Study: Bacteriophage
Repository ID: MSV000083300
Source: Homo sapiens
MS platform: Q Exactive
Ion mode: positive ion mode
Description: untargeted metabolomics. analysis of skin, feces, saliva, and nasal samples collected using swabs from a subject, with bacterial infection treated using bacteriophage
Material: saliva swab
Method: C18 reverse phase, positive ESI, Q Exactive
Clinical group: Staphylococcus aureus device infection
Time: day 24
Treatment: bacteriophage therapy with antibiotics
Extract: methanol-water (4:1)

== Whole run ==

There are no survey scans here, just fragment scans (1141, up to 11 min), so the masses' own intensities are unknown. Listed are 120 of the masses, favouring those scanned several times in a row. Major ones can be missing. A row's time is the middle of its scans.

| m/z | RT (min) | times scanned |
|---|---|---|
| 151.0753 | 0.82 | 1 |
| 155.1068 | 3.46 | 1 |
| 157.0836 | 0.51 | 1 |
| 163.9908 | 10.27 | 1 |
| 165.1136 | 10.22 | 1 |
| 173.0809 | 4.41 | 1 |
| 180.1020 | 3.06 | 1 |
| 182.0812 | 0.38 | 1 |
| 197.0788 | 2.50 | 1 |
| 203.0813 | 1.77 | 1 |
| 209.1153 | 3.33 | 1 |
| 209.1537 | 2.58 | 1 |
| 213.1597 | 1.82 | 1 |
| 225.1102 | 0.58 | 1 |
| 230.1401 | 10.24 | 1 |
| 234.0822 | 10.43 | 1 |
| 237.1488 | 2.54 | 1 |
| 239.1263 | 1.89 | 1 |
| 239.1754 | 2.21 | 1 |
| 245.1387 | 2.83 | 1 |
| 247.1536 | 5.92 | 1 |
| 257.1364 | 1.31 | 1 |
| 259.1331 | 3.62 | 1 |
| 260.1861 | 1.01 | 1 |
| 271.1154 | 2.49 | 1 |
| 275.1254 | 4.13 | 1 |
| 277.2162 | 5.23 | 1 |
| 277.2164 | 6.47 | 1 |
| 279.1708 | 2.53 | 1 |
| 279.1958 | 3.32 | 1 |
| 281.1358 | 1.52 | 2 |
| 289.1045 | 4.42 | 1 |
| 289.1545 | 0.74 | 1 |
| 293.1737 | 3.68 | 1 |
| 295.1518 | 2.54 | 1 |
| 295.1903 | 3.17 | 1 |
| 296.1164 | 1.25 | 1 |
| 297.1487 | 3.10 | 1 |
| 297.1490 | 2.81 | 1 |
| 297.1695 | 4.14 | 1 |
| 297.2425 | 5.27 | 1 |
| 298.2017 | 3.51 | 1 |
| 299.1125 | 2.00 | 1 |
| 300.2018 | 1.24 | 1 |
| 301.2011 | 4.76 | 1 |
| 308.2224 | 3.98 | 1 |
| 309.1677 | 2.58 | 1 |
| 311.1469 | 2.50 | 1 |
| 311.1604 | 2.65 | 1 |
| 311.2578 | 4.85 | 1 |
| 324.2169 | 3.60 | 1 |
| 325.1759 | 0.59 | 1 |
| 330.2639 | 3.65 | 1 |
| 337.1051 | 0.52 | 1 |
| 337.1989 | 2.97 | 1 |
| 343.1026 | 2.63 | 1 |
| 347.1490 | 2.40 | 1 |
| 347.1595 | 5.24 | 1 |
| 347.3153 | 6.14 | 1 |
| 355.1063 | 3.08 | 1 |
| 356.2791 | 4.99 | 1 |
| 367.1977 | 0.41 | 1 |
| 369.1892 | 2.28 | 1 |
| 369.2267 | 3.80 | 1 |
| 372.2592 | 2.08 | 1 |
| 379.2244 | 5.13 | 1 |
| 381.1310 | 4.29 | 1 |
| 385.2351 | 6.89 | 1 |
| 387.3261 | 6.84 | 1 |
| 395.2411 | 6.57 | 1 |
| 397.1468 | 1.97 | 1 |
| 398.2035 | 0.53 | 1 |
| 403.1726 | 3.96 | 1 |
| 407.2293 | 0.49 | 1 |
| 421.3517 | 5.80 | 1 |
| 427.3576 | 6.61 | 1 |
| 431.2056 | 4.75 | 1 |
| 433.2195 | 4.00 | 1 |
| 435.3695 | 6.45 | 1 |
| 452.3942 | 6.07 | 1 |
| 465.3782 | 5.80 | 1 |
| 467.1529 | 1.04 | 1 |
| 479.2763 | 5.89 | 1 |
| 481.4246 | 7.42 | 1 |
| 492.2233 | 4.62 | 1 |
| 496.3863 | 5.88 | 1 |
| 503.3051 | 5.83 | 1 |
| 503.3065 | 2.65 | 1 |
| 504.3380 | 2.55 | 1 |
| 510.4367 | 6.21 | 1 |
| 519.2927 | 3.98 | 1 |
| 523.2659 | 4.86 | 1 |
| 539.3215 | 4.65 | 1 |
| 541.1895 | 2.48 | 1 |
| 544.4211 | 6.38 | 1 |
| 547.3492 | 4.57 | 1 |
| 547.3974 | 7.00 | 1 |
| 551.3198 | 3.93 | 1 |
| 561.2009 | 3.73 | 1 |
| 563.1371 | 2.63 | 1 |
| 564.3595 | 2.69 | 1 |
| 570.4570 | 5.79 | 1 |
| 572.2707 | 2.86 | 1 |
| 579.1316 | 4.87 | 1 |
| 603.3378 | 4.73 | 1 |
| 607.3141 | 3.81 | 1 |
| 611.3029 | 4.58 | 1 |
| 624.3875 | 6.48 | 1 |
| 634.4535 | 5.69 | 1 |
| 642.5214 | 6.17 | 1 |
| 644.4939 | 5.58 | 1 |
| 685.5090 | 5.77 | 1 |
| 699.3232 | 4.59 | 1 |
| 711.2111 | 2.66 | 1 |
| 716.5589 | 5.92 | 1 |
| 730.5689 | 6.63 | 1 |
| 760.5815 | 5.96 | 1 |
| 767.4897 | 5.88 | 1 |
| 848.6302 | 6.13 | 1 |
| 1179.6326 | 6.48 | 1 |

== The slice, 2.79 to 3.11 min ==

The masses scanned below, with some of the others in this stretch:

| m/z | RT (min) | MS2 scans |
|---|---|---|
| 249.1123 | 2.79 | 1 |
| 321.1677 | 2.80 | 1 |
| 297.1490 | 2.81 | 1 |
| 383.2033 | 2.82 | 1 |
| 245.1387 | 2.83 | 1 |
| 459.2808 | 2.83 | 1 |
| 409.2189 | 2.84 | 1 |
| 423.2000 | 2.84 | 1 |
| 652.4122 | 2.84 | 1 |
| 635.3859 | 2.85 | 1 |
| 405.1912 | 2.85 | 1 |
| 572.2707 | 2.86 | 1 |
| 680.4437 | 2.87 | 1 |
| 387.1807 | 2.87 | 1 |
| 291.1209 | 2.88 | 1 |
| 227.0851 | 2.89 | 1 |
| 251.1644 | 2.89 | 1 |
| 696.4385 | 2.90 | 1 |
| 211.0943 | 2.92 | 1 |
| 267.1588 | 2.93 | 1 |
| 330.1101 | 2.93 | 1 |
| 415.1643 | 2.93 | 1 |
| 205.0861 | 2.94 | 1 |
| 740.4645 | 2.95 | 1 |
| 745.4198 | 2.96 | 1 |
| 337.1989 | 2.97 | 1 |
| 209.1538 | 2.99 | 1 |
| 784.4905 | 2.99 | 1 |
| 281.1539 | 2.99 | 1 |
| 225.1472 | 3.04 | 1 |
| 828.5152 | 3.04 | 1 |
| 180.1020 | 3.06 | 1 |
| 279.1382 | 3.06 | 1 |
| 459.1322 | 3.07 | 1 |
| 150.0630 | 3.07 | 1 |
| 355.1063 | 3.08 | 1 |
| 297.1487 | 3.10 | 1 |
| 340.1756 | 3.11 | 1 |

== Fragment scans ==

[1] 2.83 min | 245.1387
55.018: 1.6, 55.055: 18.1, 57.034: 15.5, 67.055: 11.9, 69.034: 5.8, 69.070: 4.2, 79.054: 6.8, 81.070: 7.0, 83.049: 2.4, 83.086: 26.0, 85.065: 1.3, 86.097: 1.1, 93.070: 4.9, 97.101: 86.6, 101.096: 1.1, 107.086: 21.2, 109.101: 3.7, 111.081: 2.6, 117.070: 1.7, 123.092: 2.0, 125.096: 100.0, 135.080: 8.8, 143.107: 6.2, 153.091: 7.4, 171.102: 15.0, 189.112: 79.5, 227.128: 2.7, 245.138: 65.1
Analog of Diethyl 2-methyl-3-oxosuccinate (CCOC(=O)C(=O)C(C)C(=O)OCC); mass difference +42.0470, +C3H6. So [M+H]+ of C12H20O5. The formula is firmer than the structure.
Assigned peaks:
- 245.138 = C12H21O5+ (precursor)
- 189.112 = C9H17O4+ (loss of C3H4O)
- 171.102 = C9H15O3+ (loss of C3H6O2)
- 153.091 = C9H13O2+ (loss of C3H8O3)
- 135.080 = C9H11O+
- 125.096 = C8H13O+
- 111.081 = C7H11O+
- 109.101 = C8H13+
- 107.086 = C8H11+
- 101.096 = C6H13O+
- 97.101 = C7H13+
- 93.070 = C7H9+
- 83.086 = C6H11+
- 81.070 = C6H9+
- 79.054 = C6H7+
- 69.070 = C5H9+
- 69.034 = C4H5O+
- 67.055 = C5H7+
- 57.034 = C3H5O+
- 55.055 = C4H7+

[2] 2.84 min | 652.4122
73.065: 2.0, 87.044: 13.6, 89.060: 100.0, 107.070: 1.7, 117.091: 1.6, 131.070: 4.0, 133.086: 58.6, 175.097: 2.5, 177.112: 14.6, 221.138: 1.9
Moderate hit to HO-PEG14-OH, OCCOCCOCCOCCOCCOCCOCCOCCOCCOCCOCCOCCOCCOCCO; C28H58O15 as [M+NH4]+. The formula is firmer than the structure.
Assigned peaks:
- 221.138 = C10H21O5+
- 177.112 = C8H17O4+
- 175.097 = C8H15O4+
- 133.086 = C6H13O3+
- 131.070 = C6H11O3+
- 117.091 = C6H13O2+
- 89.060 = C4H9O2+
- 87.044 = C4H7O2+
- 73.065 = C4H9O+

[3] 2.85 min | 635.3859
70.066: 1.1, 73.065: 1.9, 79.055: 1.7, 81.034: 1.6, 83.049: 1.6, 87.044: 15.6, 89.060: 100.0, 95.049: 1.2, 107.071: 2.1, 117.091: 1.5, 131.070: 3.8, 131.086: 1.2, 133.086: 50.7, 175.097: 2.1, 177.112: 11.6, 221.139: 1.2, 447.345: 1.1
Appears at about the same time as scan 2, and together they fit one molecule, C28H58O15, as [M+NH4]+ there and [M+H]+ here. [M+H]+ of C28H58O15, probably HO-PEG14-OH, OCCOCCOCCOCCOCCOCCOCCOCCOCCOCCOCCOCCOCCOCCO. (p = 0.83). Likely class: Organooxygen compounds.
Structure candidates for C28H58O15 [M+H]+, most likely first:
- HO-PEG14-OH, OCCOCCOCCOCCOCCOCCOCCOCCOCCOCCOCCOCCOCCOCCO: 0.83
- other: 0.17
Assigned peaks:
- 177.112 = C8H17O4+ (*CCOCCOCCOCCO)
- 133.086 = C6H13O3+ (*CCOCCOCCO)
- 89.060 = C4H9O2+ (*CCOCCO)
- 87.044 = C4H7O2+

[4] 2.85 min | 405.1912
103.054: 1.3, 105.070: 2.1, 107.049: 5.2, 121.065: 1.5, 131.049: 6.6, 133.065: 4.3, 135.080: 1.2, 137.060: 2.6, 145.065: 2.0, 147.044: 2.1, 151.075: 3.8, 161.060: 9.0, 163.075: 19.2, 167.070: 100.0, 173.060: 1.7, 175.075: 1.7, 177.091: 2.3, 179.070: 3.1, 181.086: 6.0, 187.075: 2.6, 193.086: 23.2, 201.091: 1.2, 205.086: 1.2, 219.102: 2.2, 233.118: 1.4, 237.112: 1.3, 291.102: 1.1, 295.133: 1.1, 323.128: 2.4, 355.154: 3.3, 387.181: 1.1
Ion formula C22H29O7+; adduct and structure open. (p = 1.00).
Assigned peaks:
- 193.086 = C11H13O3+
- 181.086 = C10H13O3+
- 167.070 = C9H11O3+
- 163.075 = C10H11O2+
- 161.060 = C10H9O2+
- 133.065 = C9H9O+
- 131.049 = C9H7O+
- 107.049 = C7H7O+

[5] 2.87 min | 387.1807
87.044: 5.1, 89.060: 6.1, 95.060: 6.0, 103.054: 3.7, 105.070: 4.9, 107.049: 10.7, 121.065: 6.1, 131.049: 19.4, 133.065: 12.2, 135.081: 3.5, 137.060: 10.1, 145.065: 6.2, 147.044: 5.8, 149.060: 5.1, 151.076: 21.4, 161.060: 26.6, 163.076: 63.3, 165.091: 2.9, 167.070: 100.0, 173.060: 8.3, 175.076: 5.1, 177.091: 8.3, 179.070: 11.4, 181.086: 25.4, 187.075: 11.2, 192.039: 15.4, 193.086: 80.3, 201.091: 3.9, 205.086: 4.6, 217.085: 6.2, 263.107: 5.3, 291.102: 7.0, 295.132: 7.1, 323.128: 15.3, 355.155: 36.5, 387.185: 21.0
Ion formula C22H27O6+; adduct and structure open. (p = 0.95).
Structure candidates for C22H28O7 [M+H-H2O]+, most likely first:
- COCC=Cc1ccc(OC(CO)Cc2cc(OC)c(O)c(OC)c2)c(OC)c1 (in silico): 0.12
- COCC=Cc1ccc(OC(COC)C(O)c2ccc(O)c(OC)c2)c(OC)c1: 0.08
- other: 0.80
Assigned peaks:
- 387.185 = C22H27O6+ (precursor)
- 355.155 = C21H23O5+ (loss of CH4O)
- 323.128 = C20H19O4+
- 295.132 = C19H19O3+ (loss of C3H8O3)
- 291.102 = C19H15O3+
- 205.086 = C12H13O3+
- 193.086 = C11H13O3+
- 187.075 = C12H11O2+
- 181.086 = C10H13O3+
- 179.070 = C10H11O3+
- 177.091 = C11H13O2+
- 175.076 = C11H11O2+
- 173.060 = C11H9O2+
- 167.070 = C9H11O3+
- 163.076 = C10H11O2+
- 161.060 = C10H9O2+
- 151.076 = C9H11O2+
- 149.060 = C9H9O2+
- 147.044 = C9H7O2+
- 145.065 = C10H9O+
- 137.060 = C8H9O2+
- 133.065 = C9H9O+
- 131.049 = C9H7O+
- 121.065 = C8H9O+
- 107.049 = C7H7O+
- 105.070 = C8H9+
- 87.044 = C4H7O2+

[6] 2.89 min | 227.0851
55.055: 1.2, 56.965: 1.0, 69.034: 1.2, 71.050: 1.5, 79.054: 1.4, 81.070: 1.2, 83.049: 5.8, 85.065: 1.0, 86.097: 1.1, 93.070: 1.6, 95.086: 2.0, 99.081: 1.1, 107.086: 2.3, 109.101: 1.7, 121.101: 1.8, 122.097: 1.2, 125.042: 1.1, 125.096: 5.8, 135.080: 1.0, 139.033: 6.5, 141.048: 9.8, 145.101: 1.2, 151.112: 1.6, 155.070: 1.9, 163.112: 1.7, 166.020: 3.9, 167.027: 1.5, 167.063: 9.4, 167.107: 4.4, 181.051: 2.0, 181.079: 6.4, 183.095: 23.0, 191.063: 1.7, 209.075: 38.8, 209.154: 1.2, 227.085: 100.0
Likely formula C10H14N2O2S ([M+H]+, ion C10H15N2O2S+). (p = 0.95).
Assigned peaks:
- 227.085 = C10H15N2O2S+ (precursor)
- 209.075 = C10H13N2OS+ (loss of H2O)
- 191.063 = C10H11N2S+ (loss of 2 H2O)
- 183.095 = C9H15N2S+ (loss of CO2)
- 181.079 = C9H13N2S+ (loss of CH2O2)
- 167.107 = C10H15O2+ (loss of N2S)
- 167.063 = C8H11N2S+ (loss of C2H4O2)
- 151.112 = C10H15O+ (loss of N2OS)
- 141.048 = C6H9N2S+ (loss of C4H6O2)
- 139.033 = C6H7N2S+ (loss of C4H8O2)
- 125.096 = C8H13O+
- 121.101 = C9H13+
- 109.101 = C8H13+
- 107.086 = C8H11+
- 95.086 = C7H11+
- 93.070 = C7H9+
- 83.049 = C5H7O+

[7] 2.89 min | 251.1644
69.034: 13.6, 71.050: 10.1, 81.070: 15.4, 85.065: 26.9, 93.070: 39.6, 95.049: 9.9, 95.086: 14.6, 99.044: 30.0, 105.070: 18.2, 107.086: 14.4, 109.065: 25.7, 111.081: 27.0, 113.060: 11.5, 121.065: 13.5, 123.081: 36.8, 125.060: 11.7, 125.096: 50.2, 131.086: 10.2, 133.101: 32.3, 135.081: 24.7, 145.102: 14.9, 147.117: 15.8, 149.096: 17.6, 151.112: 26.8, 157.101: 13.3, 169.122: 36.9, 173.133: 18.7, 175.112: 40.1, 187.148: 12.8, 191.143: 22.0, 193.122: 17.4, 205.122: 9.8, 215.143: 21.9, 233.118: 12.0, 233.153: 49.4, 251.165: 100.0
Likely formula C15H22O3 ([M+H]+, ion C15H23O3+). (p = 0.80).
Assigned peaks:
- 251.165 = C15H23O3+ (precursor)
- 233.153 = C15H21O2+ (loss of H2O)
- 215.143 = C15H19O+ (loss of 2 H2O)
- 205.122 = C13H17O2+ (loss of C2H6O)
- 193.122 = C12H17O2+ (loss of C3H6O)
- 191.143 = C13H19O+ (loss of C2H4O2)
- 187.148 = C14H19+ (loss of CH2O2 + H2O)
- 175.112 = C12H15O+ (loss of C3H8O2)
- 173.133 = C13H17+ (loss of C2H6O3)
- 169.122 = C10H17O2+ (loss of C5H6O)
- 157.101 = C12H13+
- 151.112 = C10H15O+
- 149.096 = C10H13O+
- 147.117 = C11H15+
- 145.102 = C11H13+
- 135.081 = C9H11O+
- 133.101 = C10H13+
- 131.086 = C10H11+
- 125.096 = C8H13O+
- 125.060 = C7H9O2+
- 123.081 = C8H11O+
- 121.065 = C8H9O+
- 113.060 = C6H9O2+
- 111.081 = C7H11O+
- 109.065 = C7H9O+
- 107.086 = C8H11+
- 105.070 = C8H9+
- 99.044 = C5H7O2+
- 95.086 = C7H11+
- 95.049 = C6H7O+
- 93.070 = C7H9+
- 85.065 = C5H9O+
- 81.070 = C6H9+
- 71.050 = C4H7O+
- 69.034 = C4H5O+

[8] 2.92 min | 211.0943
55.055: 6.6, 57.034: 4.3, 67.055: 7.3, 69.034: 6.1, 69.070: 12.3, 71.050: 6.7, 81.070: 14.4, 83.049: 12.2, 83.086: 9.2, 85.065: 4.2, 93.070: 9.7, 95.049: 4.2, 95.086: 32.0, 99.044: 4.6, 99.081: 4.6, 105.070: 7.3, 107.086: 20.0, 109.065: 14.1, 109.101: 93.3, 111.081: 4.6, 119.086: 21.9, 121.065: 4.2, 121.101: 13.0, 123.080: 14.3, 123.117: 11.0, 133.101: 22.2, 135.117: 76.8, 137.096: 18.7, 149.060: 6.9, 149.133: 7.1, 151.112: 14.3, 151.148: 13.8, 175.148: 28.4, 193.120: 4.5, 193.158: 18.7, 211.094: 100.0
Likely formula C9H16O4 ([M+Na]+, ion C9H16NaO4+). (p = 0.84).
Structure candidates for C9H16O4 [M+Na]+, most likely first:
- Azelaic acid, O=C(O)CCCCCCCC(=O)O: 0.11
- 4,6-dihydroxy-3,5,7-trimethyloxepan-2-one, CC1OC(=O)C(C)C(O)C(C)C1O: 0.04
- other: 0.85
Assigned peaks:
- 211.094 = C9H16NaO4+ (precursor)
- 137.096 = C9H13O+
- 123.080 = C8H11O+
- 121.065 = C8H9O+
- 119.086 = C9H11+
- 111.081 = C7H11O+
- 109.101 = C8H13+
- 109.065 = C7H9O+
- 107.086 = C8H11+
- 105.070 = C8H9+
- 99.081 = C6H11O+
- 99.044 = C5H7O2+
- 95.086 = C7H11+
- 95.049 = C6H7O+
- 93.070 = C7H9+
- 85.065 = C5H9O+
- 83.086 = C6H11+
- 83.049 = C5H7O+
- 81.070 = C6H9+
- 71.050 = C4H7O+
- 69.070 = C5H9+
- 69.034 = C4H5O+
- 67.055 = C5H7+
- 57.034 = C3H5O+
- 55.055 = C4H7+

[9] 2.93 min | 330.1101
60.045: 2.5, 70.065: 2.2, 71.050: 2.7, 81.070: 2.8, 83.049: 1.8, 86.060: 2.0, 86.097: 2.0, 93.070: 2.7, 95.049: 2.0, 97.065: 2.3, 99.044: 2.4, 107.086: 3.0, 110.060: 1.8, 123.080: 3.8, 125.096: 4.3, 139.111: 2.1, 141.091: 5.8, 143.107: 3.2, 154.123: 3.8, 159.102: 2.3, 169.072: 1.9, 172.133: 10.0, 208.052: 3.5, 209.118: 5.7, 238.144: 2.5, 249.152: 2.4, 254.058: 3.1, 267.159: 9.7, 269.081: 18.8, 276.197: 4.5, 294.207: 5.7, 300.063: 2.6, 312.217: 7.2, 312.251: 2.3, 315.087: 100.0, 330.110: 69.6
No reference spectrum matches. Candidate ion formulas, none certain: C14H21NO6P+ 0.40. Fragments with one fitting formula: 172.133 C9H18NO2+, 141.091 C8H13O2+.

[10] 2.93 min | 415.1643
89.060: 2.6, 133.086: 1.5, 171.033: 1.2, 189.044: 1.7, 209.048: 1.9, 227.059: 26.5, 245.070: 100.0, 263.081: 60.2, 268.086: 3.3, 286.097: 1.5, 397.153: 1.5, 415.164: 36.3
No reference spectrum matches. Candidate ion formulas, none certain: C17H27N4O6S+ 0.20.

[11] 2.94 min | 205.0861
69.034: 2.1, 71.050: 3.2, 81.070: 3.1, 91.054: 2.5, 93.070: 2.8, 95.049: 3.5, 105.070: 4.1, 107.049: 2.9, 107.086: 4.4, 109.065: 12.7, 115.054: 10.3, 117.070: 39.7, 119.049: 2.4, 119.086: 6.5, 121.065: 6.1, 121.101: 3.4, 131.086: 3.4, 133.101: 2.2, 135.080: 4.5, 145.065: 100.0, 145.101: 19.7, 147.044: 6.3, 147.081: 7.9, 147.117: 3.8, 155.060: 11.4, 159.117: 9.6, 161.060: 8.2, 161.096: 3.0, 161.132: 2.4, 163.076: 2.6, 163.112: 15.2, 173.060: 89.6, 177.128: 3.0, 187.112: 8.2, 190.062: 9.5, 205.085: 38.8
Ion formula C12H13O3+; adduct and structure open. (p = 1.00).
Assigned peaks:
- 205.085 = C12H13O3+ (precursor)
- 173.060 = C11H9O2+ (loss of CH4O)
- 161.060 = C10H9O2+ (loss of C2H4O)
- 147.081 = C10H11O+ (loss of C2H2O2)
- 147.044 = C9H7O2+ (loss of C3H6O)
- 145.065 = C10H9O+ (loss of C2H4O2)
- 135.080 = C9H11O+ (loss of C3H2O2)
- 121.065 = C8H9O+ (loss of C4H4O2)
- 119.086 = C9H11+ (loss of C3H2O3)
- 117.070 = C9H9+ (loss of C3H4O3)
- 115.054 = C9H7+ (loss of C3H6O3)
- 109.065 = C7H9O+ (loss of C5H4O2)
- 107.086 = C8H11+ (loss of C4H2O3)
- 105.070 = C8H9+

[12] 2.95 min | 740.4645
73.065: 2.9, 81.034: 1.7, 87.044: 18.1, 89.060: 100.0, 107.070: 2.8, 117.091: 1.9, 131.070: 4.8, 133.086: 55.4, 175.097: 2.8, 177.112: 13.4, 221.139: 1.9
[M+NH4]+ of C32H66O17, probably HO-PEG16-OH, OCCOCCOCCOCCOCCOCCOCCOCCOCCOCCOCCOCCOCCOCCOCCOCCO. (p = 0.84). Likely class: Organooxygen compounds.
Structure candidates for C32H66O17 [M+NH4]+, most likely first:
- HO-PEG16-OH, OCCOCCOCCOCCOCCOCCOCCOCCOCCOCCOCCOCCOCCOCCOCCOCCO: 0.84
- other: 0.16
Assigned peaks:
- 177.112 = C8H17O4+ (*CCOCCOCCOCCO)
- 133.086 = C6H13O3+ (*CCOCCOCCO)
- 131.070 = C6H11O3+
- 89.060 = C4H9O2+ (*CCOCCO)
- 87.044 = C4H7O2+

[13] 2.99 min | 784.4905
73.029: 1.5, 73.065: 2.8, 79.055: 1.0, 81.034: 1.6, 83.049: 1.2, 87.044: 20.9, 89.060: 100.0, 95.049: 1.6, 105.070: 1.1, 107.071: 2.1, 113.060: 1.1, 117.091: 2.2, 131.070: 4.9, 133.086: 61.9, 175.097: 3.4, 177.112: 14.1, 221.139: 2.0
[M+NH4]+ of C34H70O18, probably HO-PEG17-OH, OCCOCCOCCOCCOCCOCCOCCOCCOCCOCCOCCOCCOCCOCCOCCOCCOCCO. (p = 0.87). Likely class: Organooxygen compounds.
Structure candidates for C34H70O18 [M+NH4]+, most likely first:
- HO-PEG17-OH, OCCOCCOCCOCCOCCOCCOCCOCCOCCOCCOCCOCCOCCOCCOCCOCCOCCO: 0.87
- other: 0.13
Assigned peaks:
- 177.112 = C8H17O4+ (*CCOCCOCCOCCO)
- 133.086 = C6H13O3+ (*CCOCCOCCO)
- 131.070 = C6H11O3+
- 89.060 = C4H9O2+ (*CCOCCO)
- 87.044 = C4H7O2+

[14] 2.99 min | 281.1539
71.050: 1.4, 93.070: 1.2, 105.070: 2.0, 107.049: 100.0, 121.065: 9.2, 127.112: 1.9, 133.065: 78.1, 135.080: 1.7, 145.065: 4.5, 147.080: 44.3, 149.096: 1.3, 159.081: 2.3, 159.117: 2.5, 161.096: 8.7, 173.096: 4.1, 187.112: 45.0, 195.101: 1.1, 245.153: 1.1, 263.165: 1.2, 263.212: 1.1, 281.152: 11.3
Ion formula C19H21O2+; adduct and structure open. (p = 0.98).
Assigned peaks:
- 281.152 = C19H21O2+ (precursor)
- 187.112 = C13H15O+ (loss of C6H6O)
- 173.096 = C12H13O+
- 161.096 = C11H13O+
- 147.080 = C10H11O+
- 145.065 = C10H9O+
- 133.065 = C9H9O+
- 121.065 = C8H9O+
- 107.049 = C7H7O+

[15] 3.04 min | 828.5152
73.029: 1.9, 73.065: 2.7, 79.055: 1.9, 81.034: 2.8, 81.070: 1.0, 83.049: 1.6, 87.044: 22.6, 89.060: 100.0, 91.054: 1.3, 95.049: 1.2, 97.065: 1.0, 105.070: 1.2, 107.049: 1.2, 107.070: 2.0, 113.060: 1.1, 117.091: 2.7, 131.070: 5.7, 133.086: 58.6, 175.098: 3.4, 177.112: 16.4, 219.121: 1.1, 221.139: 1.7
[M+NH4]+ of C36H74O19, probably OCCOCCOCCOCCOCCOCCOCCOCCOCCOCCOCCOCCOCCOCCOCCOCCOCCOCCO. (p = 0.70). Likely class: Organooxygen compounds.
Structure candidates for C36H74O19 [M+NH4]+, most likely first:
- OCCOCCOCCOCCOCCOCCOCCOCCOCCOCCOCCOCCOCCOCCOCCOCCOCCOCCO: 0.70
- other: 0.30
Assigned peaks:
- 177.112 = C8H17O4+ (*CCOCCOCCOCCO)
- 133.086 = C6H13O3+ (*CCOCCOCCO)
- 131.070 = C6H11O3+
- 89.060 = C4H9O2+ (*CCOCCO)
- 87.044 = C4H7O2+

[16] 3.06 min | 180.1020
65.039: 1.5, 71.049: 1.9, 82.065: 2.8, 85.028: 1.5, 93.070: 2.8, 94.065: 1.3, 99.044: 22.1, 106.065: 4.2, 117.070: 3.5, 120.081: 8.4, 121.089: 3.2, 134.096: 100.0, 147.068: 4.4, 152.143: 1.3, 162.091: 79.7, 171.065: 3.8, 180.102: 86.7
Likely formula C10H13NO2 ([M+H]+, ion C10H14NO2+). (p = 0.86).
Assigned peaks:
- 180.102 = C10H14NO2+ (precursor)
- 162.091 = C10H12NO+ (loss of H2O)
- 134.096 = C9H12N+ (loss of CH2O2)
- 120.081 = C8H10N+ (loss of C2H4O2)
- 106.065 = C7H8N+ (loss of C3H6O2)
- 99.044 = C5H7O2+ (loss of C5H7N)

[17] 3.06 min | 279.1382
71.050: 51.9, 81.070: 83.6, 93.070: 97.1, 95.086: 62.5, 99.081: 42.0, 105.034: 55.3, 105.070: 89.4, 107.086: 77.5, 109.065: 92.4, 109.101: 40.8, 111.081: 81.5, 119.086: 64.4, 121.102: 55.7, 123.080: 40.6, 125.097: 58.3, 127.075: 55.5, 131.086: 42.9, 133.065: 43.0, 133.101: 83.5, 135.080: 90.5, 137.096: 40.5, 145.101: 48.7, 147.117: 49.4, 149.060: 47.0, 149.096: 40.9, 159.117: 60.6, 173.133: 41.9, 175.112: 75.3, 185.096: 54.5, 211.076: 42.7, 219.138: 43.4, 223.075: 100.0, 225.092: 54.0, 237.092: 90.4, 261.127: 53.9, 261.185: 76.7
Ion formula C19H19O2+; adduct and structure open. (p = 0.92).
Assigned peaks:
- 261.127 = C19H17O+ (loss of H2O)
- 237.092 = C16H13O2+ (loss of C3H6)
- 225.092 = C15H13O2+ (loss of C4H6)
- 223.075 = C15H11O2+ (loss of C4H8)
- 211.076 = C14H11O2+ (loss of C5H8)
- 185.096 = C13H13O+ (loss of C6H6O)
- 175.112 = C12H15O+
- 159.117 = C12H15+
- 149.096 = C10H13O+
- 149.060 = C9H9O2+
- 147.117 = C11H15+
- 145.101 = C11H13+
- 137.096 = C9H13O+
- 135.080 = C9H11O+
- 133.101 = C10H13+
- 133.065 = C9H9O+
- 131.086 = C10H11+
- 127.075 = C7H11O2+
- 125.097 = C8H13O+
- 123.080 = C8H11O+
- 121.102 = C9H13+
- 119.086 = C9H11+
- 111.081 = C7H11O+
- 109.101 = C8H13+
- 109.065 = C7H9O+
- 107.086 = C8H11+
- 105.070 = C8H9+
- 105.034 = C7H5O+
- 99.081 = C6H11O+
- 95.086 = C7H11+
- 93.070 = C7H9+
- 81.070 = C6H9+
- 71.050 = C4H7O+

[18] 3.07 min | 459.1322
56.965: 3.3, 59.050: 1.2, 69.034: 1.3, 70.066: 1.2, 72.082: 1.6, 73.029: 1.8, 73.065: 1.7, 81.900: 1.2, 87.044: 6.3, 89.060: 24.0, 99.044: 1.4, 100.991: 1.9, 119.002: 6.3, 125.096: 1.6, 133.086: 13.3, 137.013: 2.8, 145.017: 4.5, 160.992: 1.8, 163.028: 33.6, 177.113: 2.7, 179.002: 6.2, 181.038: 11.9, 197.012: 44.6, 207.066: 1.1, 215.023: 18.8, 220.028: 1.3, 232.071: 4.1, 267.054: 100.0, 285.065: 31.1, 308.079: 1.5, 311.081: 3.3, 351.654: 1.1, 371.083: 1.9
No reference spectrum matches. No confident formula. Fragments with one fitting formula: 133.086 C6H13O3+, 89.060 C4H9O2+, 87.044 C4H7O2+.

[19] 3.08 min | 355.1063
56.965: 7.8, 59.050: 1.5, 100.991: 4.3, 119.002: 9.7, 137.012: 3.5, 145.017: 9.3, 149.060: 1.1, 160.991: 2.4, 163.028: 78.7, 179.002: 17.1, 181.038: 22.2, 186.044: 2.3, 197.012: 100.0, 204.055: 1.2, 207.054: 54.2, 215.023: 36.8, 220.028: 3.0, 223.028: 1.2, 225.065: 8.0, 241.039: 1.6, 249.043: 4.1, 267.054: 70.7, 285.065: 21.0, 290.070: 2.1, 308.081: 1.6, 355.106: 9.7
Likely metal adduct ion. (p = 0.88)

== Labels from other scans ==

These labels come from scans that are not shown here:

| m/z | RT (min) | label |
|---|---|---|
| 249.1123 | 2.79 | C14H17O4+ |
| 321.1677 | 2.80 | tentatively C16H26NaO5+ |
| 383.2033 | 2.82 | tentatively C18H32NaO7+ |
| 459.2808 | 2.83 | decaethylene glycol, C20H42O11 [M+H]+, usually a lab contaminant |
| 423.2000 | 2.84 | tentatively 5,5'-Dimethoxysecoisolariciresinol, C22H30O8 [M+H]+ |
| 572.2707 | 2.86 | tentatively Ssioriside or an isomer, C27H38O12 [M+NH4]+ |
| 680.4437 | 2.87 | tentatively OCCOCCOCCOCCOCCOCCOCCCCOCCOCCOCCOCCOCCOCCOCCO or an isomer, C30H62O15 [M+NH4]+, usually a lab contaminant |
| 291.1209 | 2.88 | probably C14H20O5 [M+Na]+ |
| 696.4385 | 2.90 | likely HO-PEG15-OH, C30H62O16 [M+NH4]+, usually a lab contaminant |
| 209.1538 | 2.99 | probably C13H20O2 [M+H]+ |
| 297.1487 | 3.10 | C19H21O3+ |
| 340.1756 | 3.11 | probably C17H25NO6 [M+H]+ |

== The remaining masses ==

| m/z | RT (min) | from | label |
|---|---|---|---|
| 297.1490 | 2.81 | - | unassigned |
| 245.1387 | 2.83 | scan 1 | probably C12H20O5 [M+H]+ |
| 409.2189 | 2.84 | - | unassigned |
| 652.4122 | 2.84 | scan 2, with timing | probably [M+NH4]+ of the molecule that gives 635.3859 (likely HO-PEG14-OH), usually a lab contaminant |
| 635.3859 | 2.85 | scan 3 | likely HO-PEG14-OH, C28H58O15 [M+H]+, usually a lab contaminant |
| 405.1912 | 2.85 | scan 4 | C22H29O7+ |
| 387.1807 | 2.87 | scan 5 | C22H27O6+ |
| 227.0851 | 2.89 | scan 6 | probably C10H14N2O2S [M+H]+ |
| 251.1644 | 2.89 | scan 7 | probably C15H22O3 [M+H]+ |
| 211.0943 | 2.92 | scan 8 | probably C9H16O4 [M+Na]+ |
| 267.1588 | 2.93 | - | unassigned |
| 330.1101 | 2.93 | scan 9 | unassigned |
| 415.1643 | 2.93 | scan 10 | unassigned |
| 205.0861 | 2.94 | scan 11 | C12H13O3+ |
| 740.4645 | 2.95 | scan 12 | likely HO-PEG16-OH, C32H66O17 [M+NH4]+, usually a lab contaminant |
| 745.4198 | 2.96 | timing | probably [M+Na]+ of the molecule that gives 740.4645 (likely HO-PEG16-OH), usually a lab contaminant |
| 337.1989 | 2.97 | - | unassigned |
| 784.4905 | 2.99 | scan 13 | likely HO-PEG17-OH, C34H70O18 [M+NH4]+, usually a lab contaminant |
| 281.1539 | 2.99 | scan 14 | C19H21O2+ |
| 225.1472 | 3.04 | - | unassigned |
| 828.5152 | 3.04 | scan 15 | likely OCCOCCOCCOCCOCCOCCOCCOCCOCCOCCOCCOCCOCCOCCOCCOCCOCCOCCO, C36H74O19 [M+NH4]+, usually a lab contaminant |
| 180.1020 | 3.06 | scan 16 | probably C10H13NO2 [M+H]+ |
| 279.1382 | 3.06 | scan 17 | C19H19O2+ |
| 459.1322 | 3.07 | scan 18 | unassigned |
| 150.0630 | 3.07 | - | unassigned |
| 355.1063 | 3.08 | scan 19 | probably a metal adduct ion |

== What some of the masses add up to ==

- At 2.85 min, 2 masses probably come from one molecule, likely HO-PEG14-OH (C28H58O15), usually a lab contaminant: 635.3859 [M+H]+ and 652.4122 [M+NH4]+.
- At 2.95 min, 2 masses probably come from one molecule, likely HO-PEG16-OH (C32H66O17), usually a lab contaminant: 740.4645 [M+NH4]+ and 745.4198 [M+Na]+.